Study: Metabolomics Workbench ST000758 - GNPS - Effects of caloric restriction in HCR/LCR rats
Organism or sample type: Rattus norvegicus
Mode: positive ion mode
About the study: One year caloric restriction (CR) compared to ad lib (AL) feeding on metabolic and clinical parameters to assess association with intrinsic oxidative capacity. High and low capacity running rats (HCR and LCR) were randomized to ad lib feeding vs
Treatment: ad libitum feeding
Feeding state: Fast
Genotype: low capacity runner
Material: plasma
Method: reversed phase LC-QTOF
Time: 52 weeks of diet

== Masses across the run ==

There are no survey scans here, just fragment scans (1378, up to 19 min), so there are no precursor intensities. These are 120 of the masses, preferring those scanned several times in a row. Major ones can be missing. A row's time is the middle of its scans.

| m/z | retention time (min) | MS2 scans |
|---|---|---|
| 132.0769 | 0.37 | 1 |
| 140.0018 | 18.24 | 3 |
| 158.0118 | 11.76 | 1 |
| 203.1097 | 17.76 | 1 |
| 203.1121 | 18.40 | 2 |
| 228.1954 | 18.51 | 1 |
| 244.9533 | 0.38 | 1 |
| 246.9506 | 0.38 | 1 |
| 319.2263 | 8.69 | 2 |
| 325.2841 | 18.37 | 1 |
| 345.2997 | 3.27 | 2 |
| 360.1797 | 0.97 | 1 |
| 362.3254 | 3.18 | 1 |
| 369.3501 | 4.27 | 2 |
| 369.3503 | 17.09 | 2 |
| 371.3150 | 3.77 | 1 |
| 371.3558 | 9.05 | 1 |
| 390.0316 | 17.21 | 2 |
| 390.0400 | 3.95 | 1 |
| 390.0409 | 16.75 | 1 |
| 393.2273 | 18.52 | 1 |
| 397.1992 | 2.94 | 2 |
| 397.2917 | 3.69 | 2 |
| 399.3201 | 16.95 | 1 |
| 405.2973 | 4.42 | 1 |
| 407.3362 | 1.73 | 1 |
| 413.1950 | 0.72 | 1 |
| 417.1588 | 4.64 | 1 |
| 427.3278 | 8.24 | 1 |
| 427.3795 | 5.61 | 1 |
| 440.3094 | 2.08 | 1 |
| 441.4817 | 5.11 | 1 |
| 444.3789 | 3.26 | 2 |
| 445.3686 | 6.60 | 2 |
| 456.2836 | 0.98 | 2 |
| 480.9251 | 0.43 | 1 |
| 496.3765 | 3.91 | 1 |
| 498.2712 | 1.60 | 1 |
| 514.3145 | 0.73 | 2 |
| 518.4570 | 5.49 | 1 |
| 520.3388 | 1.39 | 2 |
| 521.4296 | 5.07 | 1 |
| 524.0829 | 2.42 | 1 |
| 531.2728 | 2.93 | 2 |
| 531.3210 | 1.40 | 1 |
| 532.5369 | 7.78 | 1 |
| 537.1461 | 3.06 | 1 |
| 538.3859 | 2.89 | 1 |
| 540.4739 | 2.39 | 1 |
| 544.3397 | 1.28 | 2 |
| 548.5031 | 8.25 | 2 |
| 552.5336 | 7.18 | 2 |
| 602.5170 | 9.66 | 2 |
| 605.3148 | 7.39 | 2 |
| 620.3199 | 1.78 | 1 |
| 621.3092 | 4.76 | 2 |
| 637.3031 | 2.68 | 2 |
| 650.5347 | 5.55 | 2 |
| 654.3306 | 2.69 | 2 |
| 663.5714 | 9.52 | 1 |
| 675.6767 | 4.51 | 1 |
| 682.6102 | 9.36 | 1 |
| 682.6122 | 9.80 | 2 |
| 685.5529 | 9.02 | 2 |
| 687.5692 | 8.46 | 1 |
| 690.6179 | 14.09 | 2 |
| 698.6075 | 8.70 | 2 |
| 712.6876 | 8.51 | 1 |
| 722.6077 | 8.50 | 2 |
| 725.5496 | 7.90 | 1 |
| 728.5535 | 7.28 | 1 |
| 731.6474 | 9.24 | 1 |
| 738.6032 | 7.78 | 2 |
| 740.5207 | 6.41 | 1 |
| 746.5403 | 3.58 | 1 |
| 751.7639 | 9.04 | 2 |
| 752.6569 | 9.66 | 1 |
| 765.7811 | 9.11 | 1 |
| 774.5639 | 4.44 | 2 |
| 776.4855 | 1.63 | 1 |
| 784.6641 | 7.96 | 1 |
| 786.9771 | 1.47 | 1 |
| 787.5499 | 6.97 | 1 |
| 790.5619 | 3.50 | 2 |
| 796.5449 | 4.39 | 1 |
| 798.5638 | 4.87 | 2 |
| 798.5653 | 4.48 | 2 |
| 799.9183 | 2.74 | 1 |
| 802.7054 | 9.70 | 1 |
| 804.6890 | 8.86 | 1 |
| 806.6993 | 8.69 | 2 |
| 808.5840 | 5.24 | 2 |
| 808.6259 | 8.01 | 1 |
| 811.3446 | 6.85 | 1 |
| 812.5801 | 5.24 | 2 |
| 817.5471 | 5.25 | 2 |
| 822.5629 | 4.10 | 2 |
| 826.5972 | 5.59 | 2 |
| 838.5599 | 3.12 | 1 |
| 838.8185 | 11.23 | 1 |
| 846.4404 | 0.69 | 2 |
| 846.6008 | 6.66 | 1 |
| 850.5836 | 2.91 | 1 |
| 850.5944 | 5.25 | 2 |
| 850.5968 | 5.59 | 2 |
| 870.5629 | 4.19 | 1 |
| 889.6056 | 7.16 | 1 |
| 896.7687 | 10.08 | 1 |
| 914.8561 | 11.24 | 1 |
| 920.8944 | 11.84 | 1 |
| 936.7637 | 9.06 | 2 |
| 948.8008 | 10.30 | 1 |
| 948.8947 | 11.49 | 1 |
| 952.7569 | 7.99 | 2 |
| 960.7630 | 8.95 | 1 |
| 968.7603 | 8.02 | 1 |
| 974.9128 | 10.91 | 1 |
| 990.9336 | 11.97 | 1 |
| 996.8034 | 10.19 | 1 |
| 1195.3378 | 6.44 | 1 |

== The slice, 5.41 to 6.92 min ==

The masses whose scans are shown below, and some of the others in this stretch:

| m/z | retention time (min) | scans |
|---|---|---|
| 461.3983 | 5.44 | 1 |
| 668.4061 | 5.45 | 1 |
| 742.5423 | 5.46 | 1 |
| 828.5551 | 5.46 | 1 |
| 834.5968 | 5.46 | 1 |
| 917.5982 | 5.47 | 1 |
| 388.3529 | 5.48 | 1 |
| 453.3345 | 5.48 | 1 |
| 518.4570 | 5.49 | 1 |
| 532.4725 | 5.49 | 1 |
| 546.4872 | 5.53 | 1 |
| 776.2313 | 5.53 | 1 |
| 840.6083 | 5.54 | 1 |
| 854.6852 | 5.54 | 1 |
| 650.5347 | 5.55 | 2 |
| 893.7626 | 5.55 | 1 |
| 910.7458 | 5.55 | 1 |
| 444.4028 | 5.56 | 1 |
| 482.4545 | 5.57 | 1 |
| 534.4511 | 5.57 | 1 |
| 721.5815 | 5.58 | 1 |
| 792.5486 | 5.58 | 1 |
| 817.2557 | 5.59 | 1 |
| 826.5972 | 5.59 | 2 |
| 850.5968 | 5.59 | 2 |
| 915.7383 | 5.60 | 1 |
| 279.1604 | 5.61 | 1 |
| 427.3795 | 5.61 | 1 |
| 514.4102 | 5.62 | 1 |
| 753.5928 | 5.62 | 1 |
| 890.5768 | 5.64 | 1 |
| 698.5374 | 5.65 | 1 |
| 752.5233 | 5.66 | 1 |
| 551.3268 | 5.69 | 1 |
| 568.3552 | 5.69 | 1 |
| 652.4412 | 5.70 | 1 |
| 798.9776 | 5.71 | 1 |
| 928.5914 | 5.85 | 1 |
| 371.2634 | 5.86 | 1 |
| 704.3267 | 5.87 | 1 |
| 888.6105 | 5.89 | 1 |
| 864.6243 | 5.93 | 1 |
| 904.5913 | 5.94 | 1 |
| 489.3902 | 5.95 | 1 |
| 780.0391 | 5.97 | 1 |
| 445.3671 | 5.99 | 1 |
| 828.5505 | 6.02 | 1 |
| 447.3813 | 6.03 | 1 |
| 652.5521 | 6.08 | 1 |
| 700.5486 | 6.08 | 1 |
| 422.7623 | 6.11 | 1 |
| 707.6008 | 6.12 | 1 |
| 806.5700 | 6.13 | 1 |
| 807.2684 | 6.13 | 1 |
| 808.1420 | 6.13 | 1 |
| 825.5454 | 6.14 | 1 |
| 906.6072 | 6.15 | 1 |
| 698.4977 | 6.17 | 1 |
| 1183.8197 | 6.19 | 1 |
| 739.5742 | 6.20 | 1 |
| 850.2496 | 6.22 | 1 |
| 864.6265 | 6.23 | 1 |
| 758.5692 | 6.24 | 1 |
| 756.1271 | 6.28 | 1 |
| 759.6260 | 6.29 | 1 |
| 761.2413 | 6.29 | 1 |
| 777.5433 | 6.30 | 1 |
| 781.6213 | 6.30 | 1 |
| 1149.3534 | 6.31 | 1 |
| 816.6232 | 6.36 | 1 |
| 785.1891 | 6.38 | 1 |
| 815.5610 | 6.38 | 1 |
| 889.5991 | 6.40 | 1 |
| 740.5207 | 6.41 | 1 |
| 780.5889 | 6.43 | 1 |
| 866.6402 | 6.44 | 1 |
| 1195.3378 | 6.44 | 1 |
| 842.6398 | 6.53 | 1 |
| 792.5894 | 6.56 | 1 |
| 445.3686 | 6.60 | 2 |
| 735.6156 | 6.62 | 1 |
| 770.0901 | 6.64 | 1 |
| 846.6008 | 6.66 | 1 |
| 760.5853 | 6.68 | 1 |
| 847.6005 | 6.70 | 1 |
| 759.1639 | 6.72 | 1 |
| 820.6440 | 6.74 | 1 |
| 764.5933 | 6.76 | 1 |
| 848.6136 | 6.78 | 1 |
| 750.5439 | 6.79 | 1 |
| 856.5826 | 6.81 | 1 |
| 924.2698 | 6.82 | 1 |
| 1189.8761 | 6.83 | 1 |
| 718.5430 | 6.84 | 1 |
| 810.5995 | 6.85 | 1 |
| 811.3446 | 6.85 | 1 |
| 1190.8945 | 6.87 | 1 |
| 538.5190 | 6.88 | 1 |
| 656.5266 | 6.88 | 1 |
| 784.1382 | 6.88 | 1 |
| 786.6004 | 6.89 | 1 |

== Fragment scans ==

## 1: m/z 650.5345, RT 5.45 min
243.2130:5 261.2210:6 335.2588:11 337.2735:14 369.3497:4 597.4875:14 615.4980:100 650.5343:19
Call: C39H72NO6+; most likely C39H68O6 as [M+NH4]+. No structure assigned. Estimated probability 0.87. Class: Glycerolipids.
Assigned peaks:
- 261.2210 C18H29O+
- 335.2588 C21H35O3+
- 337.2735 C21H37O3+
- 597.4875 C39H65O4+
- 615.4980 C39H67O5+
- 650.5343 precursor

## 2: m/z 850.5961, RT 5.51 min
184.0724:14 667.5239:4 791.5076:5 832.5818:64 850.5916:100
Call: Likely the lipid PC 40:6;O (C48H84NO9P, [M+H]+). Estimated probability 0.85.
Assigned peaks:
- 667.5239 C43H72O3P+
- 832.5818 C48H83NO8P+
- 850.5916 precursor

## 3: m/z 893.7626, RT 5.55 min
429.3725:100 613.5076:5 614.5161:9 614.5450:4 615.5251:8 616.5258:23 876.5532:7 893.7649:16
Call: Tentative composition C58H101O6+. Estimated probability 0.67.
Assigned peaks:
- 429.3725 C29H49O2+
- 616.5258 C43H68O2+•
- 893.7649 precursor

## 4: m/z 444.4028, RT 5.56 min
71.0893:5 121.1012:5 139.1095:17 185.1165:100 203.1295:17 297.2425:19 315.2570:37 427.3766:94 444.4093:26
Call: Tentative composition C26H54NO4+. Another ion of the same compound would help confirm this. Estimated probability 0.89.
Assigned peaks:
- 121.1012 C9H13+
- 185.1165 C10H17O3+
- 203.1295 C10H19O4+
- 427.3766 C26H51O4+
- 444.4093 precursor

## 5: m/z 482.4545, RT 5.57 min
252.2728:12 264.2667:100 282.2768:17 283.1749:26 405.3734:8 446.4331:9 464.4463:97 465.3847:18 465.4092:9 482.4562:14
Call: Tentative composition C30H60NO3+. This scan alone may not settle the call.

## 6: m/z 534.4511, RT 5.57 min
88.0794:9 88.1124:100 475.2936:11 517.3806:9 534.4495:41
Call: Formula candidates: C33H60NO4+ 0.25. Small ions: 88.1124 C5H14N+.

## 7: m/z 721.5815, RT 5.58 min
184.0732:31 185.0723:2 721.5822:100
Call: C39H82N2O7P+; most likely C39H81N2O7P as [M+H]+. No structure assigned. Estimated probability 0.74.
Assigned peaks:
- 184.0732 C5H15NO4P+
- 721.5822 precursor

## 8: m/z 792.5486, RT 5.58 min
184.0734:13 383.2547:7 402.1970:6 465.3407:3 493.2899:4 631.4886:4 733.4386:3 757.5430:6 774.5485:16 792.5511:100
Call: Precursor ion composition C45H79NO8P+; no structure assigned.
Assigned peaks:
- 184.0734 C5H15NO4P+
- 383.2547 C18H40O6P+
- 757.5430 C45H76NO6P+•
- 774.5485 C45H77NO7P+
- 792.5511 precursor

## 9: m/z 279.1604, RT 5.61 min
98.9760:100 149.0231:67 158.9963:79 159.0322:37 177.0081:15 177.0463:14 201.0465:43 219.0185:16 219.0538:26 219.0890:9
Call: Likely calcium adduct ion: CaC10H27N2O4+. Estimated probability 0.73.

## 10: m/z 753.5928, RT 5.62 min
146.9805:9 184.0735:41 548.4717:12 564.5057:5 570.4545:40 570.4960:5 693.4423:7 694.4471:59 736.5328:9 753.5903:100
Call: Tentative composition C43H82N2O6P+. Estimated probability 0.82.
Assigned peaks:
- 184.0735 C5H15NO4P+
- 753.5903 precursor

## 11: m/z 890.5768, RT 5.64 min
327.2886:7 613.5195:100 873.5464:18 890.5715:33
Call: Fragments are those of a phosphatidylinositol. Mass fits PI 37:4, C46H81O13P, as [M+NH4]+. Only the total of carbons and double bonds is known.
Assigned peaks:
- 327.2886 C20H39O3+
- 613.5195 C40H69O4+
- 873.5464 C46H82O13P+
- 890.5715 precursor

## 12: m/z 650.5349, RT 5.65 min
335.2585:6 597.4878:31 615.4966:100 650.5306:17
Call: C39H72NO6+; most likely C39H68O6 as [M+NH4]+. No structure assigned. Estimated probability 0.88. Class: Glycerolipids.
Assigned peaks:
- 335.2585 C21H35O3+
- 597.4878 C39H65O4+
- 615.4966 C39H67O5+
- 650.5306 precursor

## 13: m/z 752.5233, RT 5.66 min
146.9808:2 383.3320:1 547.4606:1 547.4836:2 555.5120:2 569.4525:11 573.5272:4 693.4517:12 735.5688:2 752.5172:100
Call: C40H76NNaO8P+; most likely C40H76NO8P as [M+Na]+. No structure assigned. Estimated probability 0.88. Class: Glycerophospholipids.
Assigned peaks:
- 383.3320 C27H43O+
- 573.5272 C38H69O3+
- 693.4517 C37H67NaO8P+
- 752.5172 precursor

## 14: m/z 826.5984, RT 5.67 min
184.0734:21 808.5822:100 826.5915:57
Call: C46H85NO9P+; most likely C46H84NO9P as [M+H]+. No structure assigned. Estimated probability 0.84. Class: Glycerophospholipids.
Assigned peaks:
- 184.0734 C5H15NO4P+
- 808.5822 C46H83NO8P+
- 826.5915 precursor

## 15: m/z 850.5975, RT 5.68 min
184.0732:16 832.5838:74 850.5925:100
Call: Likely the lipid PC 40:6;O (C48H84NO9P, [M+H]+). Estimated probability 0.86.
Assigned peaks:
- 184.0732 C5H15NO4P+
- 832.5838 C48H83NO8P+
- 850.5925 precursor

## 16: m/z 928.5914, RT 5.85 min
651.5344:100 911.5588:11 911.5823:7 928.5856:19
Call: phosphatidylinositol; PI 40:6; C49H83O13P; [M+NH4]+. Sum composition; the individual chains are not resolved.

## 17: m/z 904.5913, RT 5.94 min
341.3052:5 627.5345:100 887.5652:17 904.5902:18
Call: C47H87NO13P+; most likely C47H83O13P as [M+NH4]+. No structure assigned. Estimated probability 0.99. Class: Glycerophospholipids.
Assigned peaks:
- 341.3052 C21H41O3+
- 627.5345 C41H71O4+
- 887.5652 C47H84O13P+
- 904.5902 precursor

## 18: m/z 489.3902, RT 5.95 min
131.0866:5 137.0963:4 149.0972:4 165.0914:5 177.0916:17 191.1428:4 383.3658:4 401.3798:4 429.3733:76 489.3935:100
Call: Composition C31H53O4+; not identified further. Estimated probability 0.98.
Assigned peaks:
- 131.0866 C10H11+
- 137.0963 C9H13O+
- 149.0972 C10H13O+
- 165.0914 C10H13O2+
- 177.0916 C11H13O2+
- 191.1428 C13H19O+
- 383.3658 C28H47+
- 401.3798 C28H49O+
- 429.3733 C29H49O2+
- 489.3935 precursor

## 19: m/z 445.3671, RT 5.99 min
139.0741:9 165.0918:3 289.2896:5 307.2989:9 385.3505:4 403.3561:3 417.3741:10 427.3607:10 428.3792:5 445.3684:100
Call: Composition C29H49O3+; not identified further. Estimated probability 0.98.
Assigned peaks:
- 165.0918 C10H13O2+
- 289.2896 C21H37+
- 307.2989 C21H39O+
- 403.3561 C27H47O2+
- 417.3741 C28H49O2+
- 445.3684 precursor

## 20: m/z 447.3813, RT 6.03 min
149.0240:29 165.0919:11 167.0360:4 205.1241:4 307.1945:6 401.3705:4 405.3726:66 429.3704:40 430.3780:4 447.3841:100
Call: Tentative composition C29H51O3+. Estimated probability 0.70.
Assigned peaks:
- 165.0919 C10H13O2+
- 405.3726 C27H49O2+
- 447.3841 precursor
Candidates for C29H50O3 [M+H]+, with the chance of each:
- Tocopherylquinone, CC1=C(C)C(=O)C(CCC(C)(O)CCCC(C)CCCC(C)CCCC(C)C)=C(C)C1=O 0.47
- CCCCCCCCCCCCCCCCC(C)(O)CCC1=C(C)C(=O)C(C)=C(C)C1=O 0.04
- other 0.49

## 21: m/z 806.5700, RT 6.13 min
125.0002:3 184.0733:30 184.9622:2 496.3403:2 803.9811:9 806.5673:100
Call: Level 3: PC 38:6 | C46H80NO8P | [M+H]+.
Assigned peaks:
- 125.0002 C2H6O4P+
- 184.0733 C5H15NO4P+
- 806.5673 precursor

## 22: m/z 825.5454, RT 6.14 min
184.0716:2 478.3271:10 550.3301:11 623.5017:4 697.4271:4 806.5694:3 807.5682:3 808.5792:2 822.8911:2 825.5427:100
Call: Tentative composition C47H79NaO8P+. Another ion of the same compound would help confirm this.

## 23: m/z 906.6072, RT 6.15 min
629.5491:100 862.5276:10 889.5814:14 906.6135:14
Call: [M+NH4]+ of PI 38:3, C47H85O13P (rule-based lipid annotation).
Assigned peaks:
- 629.5491 C41H73O4+
- 889.5814 C47H86O13P+
- 906.6135 precursor

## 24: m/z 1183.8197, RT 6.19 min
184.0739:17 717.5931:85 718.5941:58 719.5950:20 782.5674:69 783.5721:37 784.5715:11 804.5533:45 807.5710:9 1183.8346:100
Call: Tentative composition C74H112NaO10+. Another ion of the same compound would help confirm this. Estimated probability 0.58.

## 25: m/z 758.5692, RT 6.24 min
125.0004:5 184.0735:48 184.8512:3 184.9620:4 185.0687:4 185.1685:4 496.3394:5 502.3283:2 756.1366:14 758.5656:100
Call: Lipid: PC 34:2 (C42H80NO8P, [M+H]+). Sum composition; the individual chains are not resolved.
Assigned peaks:
- 125.0004 C2H6O4P+
- 184.0735 C5H15NO4P+
- 496.3394 C24H51NO7P+
- 502.3283 C26H49NO6P+
- 758.5656 precursor

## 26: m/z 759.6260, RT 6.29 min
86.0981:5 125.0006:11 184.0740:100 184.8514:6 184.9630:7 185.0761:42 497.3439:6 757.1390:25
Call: Tentative composition C43H86N2O6P+. What was isolated is the M+2 isotope of that ion. Estimated probability 0.51.

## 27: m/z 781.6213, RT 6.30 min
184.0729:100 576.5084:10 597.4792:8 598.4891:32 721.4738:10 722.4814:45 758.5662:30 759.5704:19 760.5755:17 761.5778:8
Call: [M+H]+ of SM 40:4;O2, C45H85N2O6P.

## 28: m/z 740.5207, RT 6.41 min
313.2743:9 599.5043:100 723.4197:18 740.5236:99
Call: [M+H]+ of PE 36:4, C41H74NO8P (rule-based lipid annotation).
Assigned peaks:
- 313.2743 C19H37O3+
- 599.5043 C39H67O4+
- 740.5236 precursor

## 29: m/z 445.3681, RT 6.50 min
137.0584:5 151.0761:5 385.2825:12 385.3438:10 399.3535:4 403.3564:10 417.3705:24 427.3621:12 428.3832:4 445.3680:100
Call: Tentative composition C29H49O3+. This scan alone may not settle the call.

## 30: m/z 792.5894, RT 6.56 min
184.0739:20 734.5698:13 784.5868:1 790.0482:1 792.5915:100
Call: Likely the lipid PC O-38:6 (C46H82NO7P, [M+H]+). This scan alone may not settle the call. Estimated probability 0.75.
Assigned peaks:
- 184.0739 C5H15NO4P+
- 792.5915 precursor

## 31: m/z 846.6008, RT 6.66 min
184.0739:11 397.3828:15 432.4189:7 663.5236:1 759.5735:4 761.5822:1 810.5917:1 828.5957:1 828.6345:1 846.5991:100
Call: Tentative composition C49H85NO8P+. Estimated probability 0.74. Class: Glycerophospholipids.
Assigned peaks:
- 184.0739 C5H15NO4P+
- 397.3828 C29H49+
- 432.4189 C29H54NO+
- 828.5957 C49H83NO7P+
- 846.5991 precursor

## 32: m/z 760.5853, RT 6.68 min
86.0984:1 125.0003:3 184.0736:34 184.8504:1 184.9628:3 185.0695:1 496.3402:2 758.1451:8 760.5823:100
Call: Fragments are those of a phosphatidylcholine. Mass fits PC 34:1, C42H82NO8P, as [M+H]+.
Assigned peaks:
- 125.0003 C2H6O4P+
- 184.0736 C5H15NO4P+
- 496.3402 C24H51NO7P+
- 760.5823 precursor

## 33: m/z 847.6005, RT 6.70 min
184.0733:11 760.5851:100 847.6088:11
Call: Tentative composition C49H85NO8P+. What was isolated is the M+1 isotope of that ion.

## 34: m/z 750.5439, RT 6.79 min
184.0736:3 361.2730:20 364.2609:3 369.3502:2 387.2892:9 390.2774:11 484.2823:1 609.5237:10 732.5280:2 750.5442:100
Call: Composition C43H77NO7P+; not identified further. Estimated probability 0.99. Class: Glycerophospholipids.
Assigned peaks:
- 184.0736 C5H15NO4P+
- 361.2730 C23H37O3+
- 364.2609 C18H39NO4P+
- 369.3502 C27H45+
- 387.2892 C25H39O3+
- 484.2823 C25H43NO6P+
- 750.5442 precursor

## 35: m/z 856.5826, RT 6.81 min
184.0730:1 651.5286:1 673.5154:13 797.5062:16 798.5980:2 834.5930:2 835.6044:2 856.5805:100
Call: C48H84NNaO8P+; most likely C48H84NO8P as [M+Na]+. No structure assigned. Estimated probability 0.87. Class: Glycerophospholipids.
Assigned peaks:
- 797.5062 C45H75NaO8P+
- 856.5805 precursor

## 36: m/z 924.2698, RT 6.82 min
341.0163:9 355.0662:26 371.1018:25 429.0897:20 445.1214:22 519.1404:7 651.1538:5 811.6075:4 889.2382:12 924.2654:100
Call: Likely siloxane background ion. Estimated probability 0.95.

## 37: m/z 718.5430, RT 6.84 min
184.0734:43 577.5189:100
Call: Composition C39H77NO8P+; not identified further. Estimated probability 1.00. Class: Glycerophospholipids.
Assigned peaks:
- 184.0734 C5H15NO4P+
- 577.5189 C37H69O4+

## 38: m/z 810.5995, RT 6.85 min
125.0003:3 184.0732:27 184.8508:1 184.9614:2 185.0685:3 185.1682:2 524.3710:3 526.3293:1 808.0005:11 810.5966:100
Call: [M+H]+ of PC 38:4, C46H84NO8P (rule-based lipid annotation). Sum composition; the individual chains are not resolved.
Assigned peaks:
- 125.0003 C2H6O4P+
- 184.0732 C5H15NO4P+
- 524.3710 C26H55NO7P+
- 526.3293 C28H49NO6P+
- 810.5966 precursor

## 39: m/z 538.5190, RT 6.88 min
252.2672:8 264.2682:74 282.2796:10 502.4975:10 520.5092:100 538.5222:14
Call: ceramide; Cer 18:1;O2/16:0; C34H67NO3; [M+H]+.
Assigned peaks:
- 264.2682 C18H34N+
- 282.2796 C18H36NO+
- 502.4975 C34H64NO+
- 520.5092 C34H66NO2+
- 538.5222 precursor

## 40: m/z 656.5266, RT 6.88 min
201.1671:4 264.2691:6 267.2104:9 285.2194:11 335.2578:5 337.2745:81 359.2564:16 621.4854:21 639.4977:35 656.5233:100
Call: Lipid: DG 18:2_20:5 (C41H66O5, [M+NH4]+). Double-bond positions are not determined.
Assigned peaks:
- 264.2691 C18H34N+
- 267.2104 C20H27+
- 335.2578 C21H35O3+
- 337.2745 C21H37O3+
- 359.2564 C23H35O3+
- 621.4854 C41H65O4+
- 639.4977 C41H67O5+
- 656.5233 precursor

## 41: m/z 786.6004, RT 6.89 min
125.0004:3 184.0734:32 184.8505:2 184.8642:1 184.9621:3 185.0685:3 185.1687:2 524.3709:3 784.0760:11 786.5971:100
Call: Lipid: PC 36:2 (C44H84NO8P, [M+H]+).
Assigned peaks:
- 125.0004 C2H6O4P+
- 184.0734 C5H15NO4P+
- 524.3709 C26H55NO7P+
- 786.5971 precursor

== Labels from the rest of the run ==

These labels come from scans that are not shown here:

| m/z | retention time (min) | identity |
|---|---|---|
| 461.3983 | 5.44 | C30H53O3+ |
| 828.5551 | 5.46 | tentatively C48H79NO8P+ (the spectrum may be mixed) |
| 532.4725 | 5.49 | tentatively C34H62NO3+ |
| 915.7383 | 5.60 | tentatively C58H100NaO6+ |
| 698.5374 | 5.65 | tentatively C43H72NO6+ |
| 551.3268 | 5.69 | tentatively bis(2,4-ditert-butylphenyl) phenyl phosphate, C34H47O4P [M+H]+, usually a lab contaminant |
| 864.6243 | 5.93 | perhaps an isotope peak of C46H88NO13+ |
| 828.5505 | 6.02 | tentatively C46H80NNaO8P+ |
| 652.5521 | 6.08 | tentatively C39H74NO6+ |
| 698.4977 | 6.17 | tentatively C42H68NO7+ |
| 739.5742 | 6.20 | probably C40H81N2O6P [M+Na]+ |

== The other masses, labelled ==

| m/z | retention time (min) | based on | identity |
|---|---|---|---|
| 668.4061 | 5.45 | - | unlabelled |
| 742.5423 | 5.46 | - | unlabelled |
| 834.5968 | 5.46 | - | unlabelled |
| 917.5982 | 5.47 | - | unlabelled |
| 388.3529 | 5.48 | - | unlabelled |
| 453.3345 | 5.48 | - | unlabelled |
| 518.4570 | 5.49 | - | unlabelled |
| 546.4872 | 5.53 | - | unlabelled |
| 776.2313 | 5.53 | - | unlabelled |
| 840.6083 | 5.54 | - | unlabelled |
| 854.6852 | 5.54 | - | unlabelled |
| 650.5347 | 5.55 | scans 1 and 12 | probably C39H68O6 [M+NH4]+ |
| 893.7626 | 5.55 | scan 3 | tentatively C58H101O6+ |
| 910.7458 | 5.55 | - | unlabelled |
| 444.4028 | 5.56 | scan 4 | tentatively C26H54NO4+ |
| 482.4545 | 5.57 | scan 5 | tentatively C30H60NO3+ |
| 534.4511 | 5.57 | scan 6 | unlabelled |
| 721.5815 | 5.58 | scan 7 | probably C39H81N2O7P [M+H]+ |
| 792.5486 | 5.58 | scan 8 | C45H79NO8P+ |
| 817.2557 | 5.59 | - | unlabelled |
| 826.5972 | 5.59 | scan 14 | probably C46H84NO9P [M+H]+ |
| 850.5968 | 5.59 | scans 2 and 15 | likely PC 40:6;O, C48H84NO9P [M+H]+ |
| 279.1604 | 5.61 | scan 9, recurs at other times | probably a calcium adduct ion (perhaps background, or a peak's tail) |
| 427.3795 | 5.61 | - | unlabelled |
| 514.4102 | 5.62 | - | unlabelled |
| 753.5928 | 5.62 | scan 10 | tentatively C43H82N2O6P+ |
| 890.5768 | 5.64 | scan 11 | PI 37:4, C46H81O13P [M+NH4]+ |
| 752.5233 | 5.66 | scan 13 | probably C40H76NO8P [M+Na]+ |
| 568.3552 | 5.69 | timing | probably [M+NH4]+ of the molecule that gives 551.3268 (tentatively bis(2,4-ditert-butylphenyl) phenyl phosphate), usually a lab contaminant |
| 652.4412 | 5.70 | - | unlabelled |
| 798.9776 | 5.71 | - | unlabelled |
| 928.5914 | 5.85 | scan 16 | PI 40:6, C49H83O13P [M+NH4]+ |
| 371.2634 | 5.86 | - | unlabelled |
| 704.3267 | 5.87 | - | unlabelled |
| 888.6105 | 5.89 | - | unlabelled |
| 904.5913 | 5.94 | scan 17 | probably C47H83O13P [M+NH4]+ |
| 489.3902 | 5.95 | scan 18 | C31H53O4+ |
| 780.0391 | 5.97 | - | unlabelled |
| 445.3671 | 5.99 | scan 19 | C29H49O3+ |
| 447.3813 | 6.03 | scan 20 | tentatively C29H51O3+ |
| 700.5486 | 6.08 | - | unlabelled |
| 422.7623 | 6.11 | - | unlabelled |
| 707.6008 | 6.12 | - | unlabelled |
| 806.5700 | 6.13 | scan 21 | PC 38:6, C46H80NO8P [M+H]+ |
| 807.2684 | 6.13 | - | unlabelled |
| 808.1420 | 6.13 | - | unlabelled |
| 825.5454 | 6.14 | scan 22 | tentatively C47H79NaO8P+ |
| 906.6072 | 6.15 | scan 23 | PI 38:3, C47H85O13P [M+NH4]+ |
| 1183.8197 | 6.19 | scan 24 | tentatively C74H112NaO10+ |
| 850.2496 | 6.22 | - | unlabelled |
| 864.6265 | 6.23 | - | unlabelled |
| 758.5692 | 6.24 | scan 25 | PC 34:2, C42H80NO8P [M+H]+ |
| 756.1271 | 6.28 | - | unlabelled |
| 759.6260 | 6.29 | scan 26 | perhaps an isotope peak of C43H86N2O6P+ |
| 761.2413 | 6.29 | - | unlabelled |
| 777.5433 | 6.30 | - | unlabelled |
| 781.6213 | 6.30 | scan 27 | likely SM 40:4;O2, C45H85N2O6P [M+H]+ |
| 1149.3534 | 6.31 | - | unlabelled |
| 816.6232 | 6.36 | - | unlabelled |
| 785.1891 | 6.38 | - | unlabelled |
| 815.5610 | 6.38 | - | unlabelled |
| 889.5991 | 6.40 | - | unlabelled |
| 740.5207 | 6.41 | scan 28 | PE 36:4, C41H74NO8P [M+H]+ |
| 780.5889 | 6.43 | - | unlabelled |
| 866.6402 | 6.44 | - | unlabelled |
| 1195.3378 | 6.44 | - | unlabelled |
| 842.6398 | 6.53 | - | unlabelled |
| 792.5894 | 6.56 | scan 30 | likely PC O-38:6, C46H82NO7P [M+H]+ |
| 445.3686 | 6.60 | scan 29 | tentatively C29H49O3+ |
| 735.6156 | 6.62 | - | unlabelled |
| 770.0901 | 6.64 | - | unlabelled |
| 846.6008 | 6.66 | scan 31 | tentatively C49H85NO8P+ |
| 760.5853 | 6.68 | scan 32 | PC 34:1, C42H82NO8P [M+H]+ |
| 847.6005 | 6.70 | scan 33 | perhaps an isotope peak of C49H85NO8P+ |
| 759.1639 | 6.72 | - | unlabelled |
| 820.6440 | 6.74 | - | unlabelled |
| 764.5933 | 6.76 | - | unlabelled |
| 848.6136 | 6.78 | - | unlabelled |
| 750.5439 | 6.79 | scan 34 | C43H77NO7P+ |
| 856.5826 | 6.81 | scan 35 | probably C48H84NO8P [M+Na]+ |
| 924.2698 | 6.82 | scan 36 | probably a siloxane background ion |
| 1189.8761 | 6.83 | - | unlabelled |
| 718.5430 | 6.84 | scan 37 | C39H77NO8P+ |
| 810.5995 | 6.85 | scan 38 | PC 38:4, C46H84NO8P [M+H]+ |
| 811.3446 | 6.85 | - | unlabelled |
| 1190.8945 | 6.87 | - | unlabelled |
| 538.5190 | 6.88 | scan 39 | Cer 18:1;O2/16:0, C34H67NO3 [M+H]+ |
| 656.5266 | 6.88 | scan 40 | DG 18:2_20:5, C41H66O5 [M+NH4]+ |
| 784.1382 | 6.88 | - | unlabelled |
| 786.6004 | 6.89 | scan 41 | PC 36:2, C44H84NO8P [M+H]+ |

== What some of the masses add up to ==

- At 5.69 min, 2 masses probably come from one molecule, tentatively bis(2,4-ditert-butylphenyl) phenyl phosphate (C34H47O4P), usually a lab contaminant: 551.3268 [M+H]+ and 568.3552 [M+NH4]+.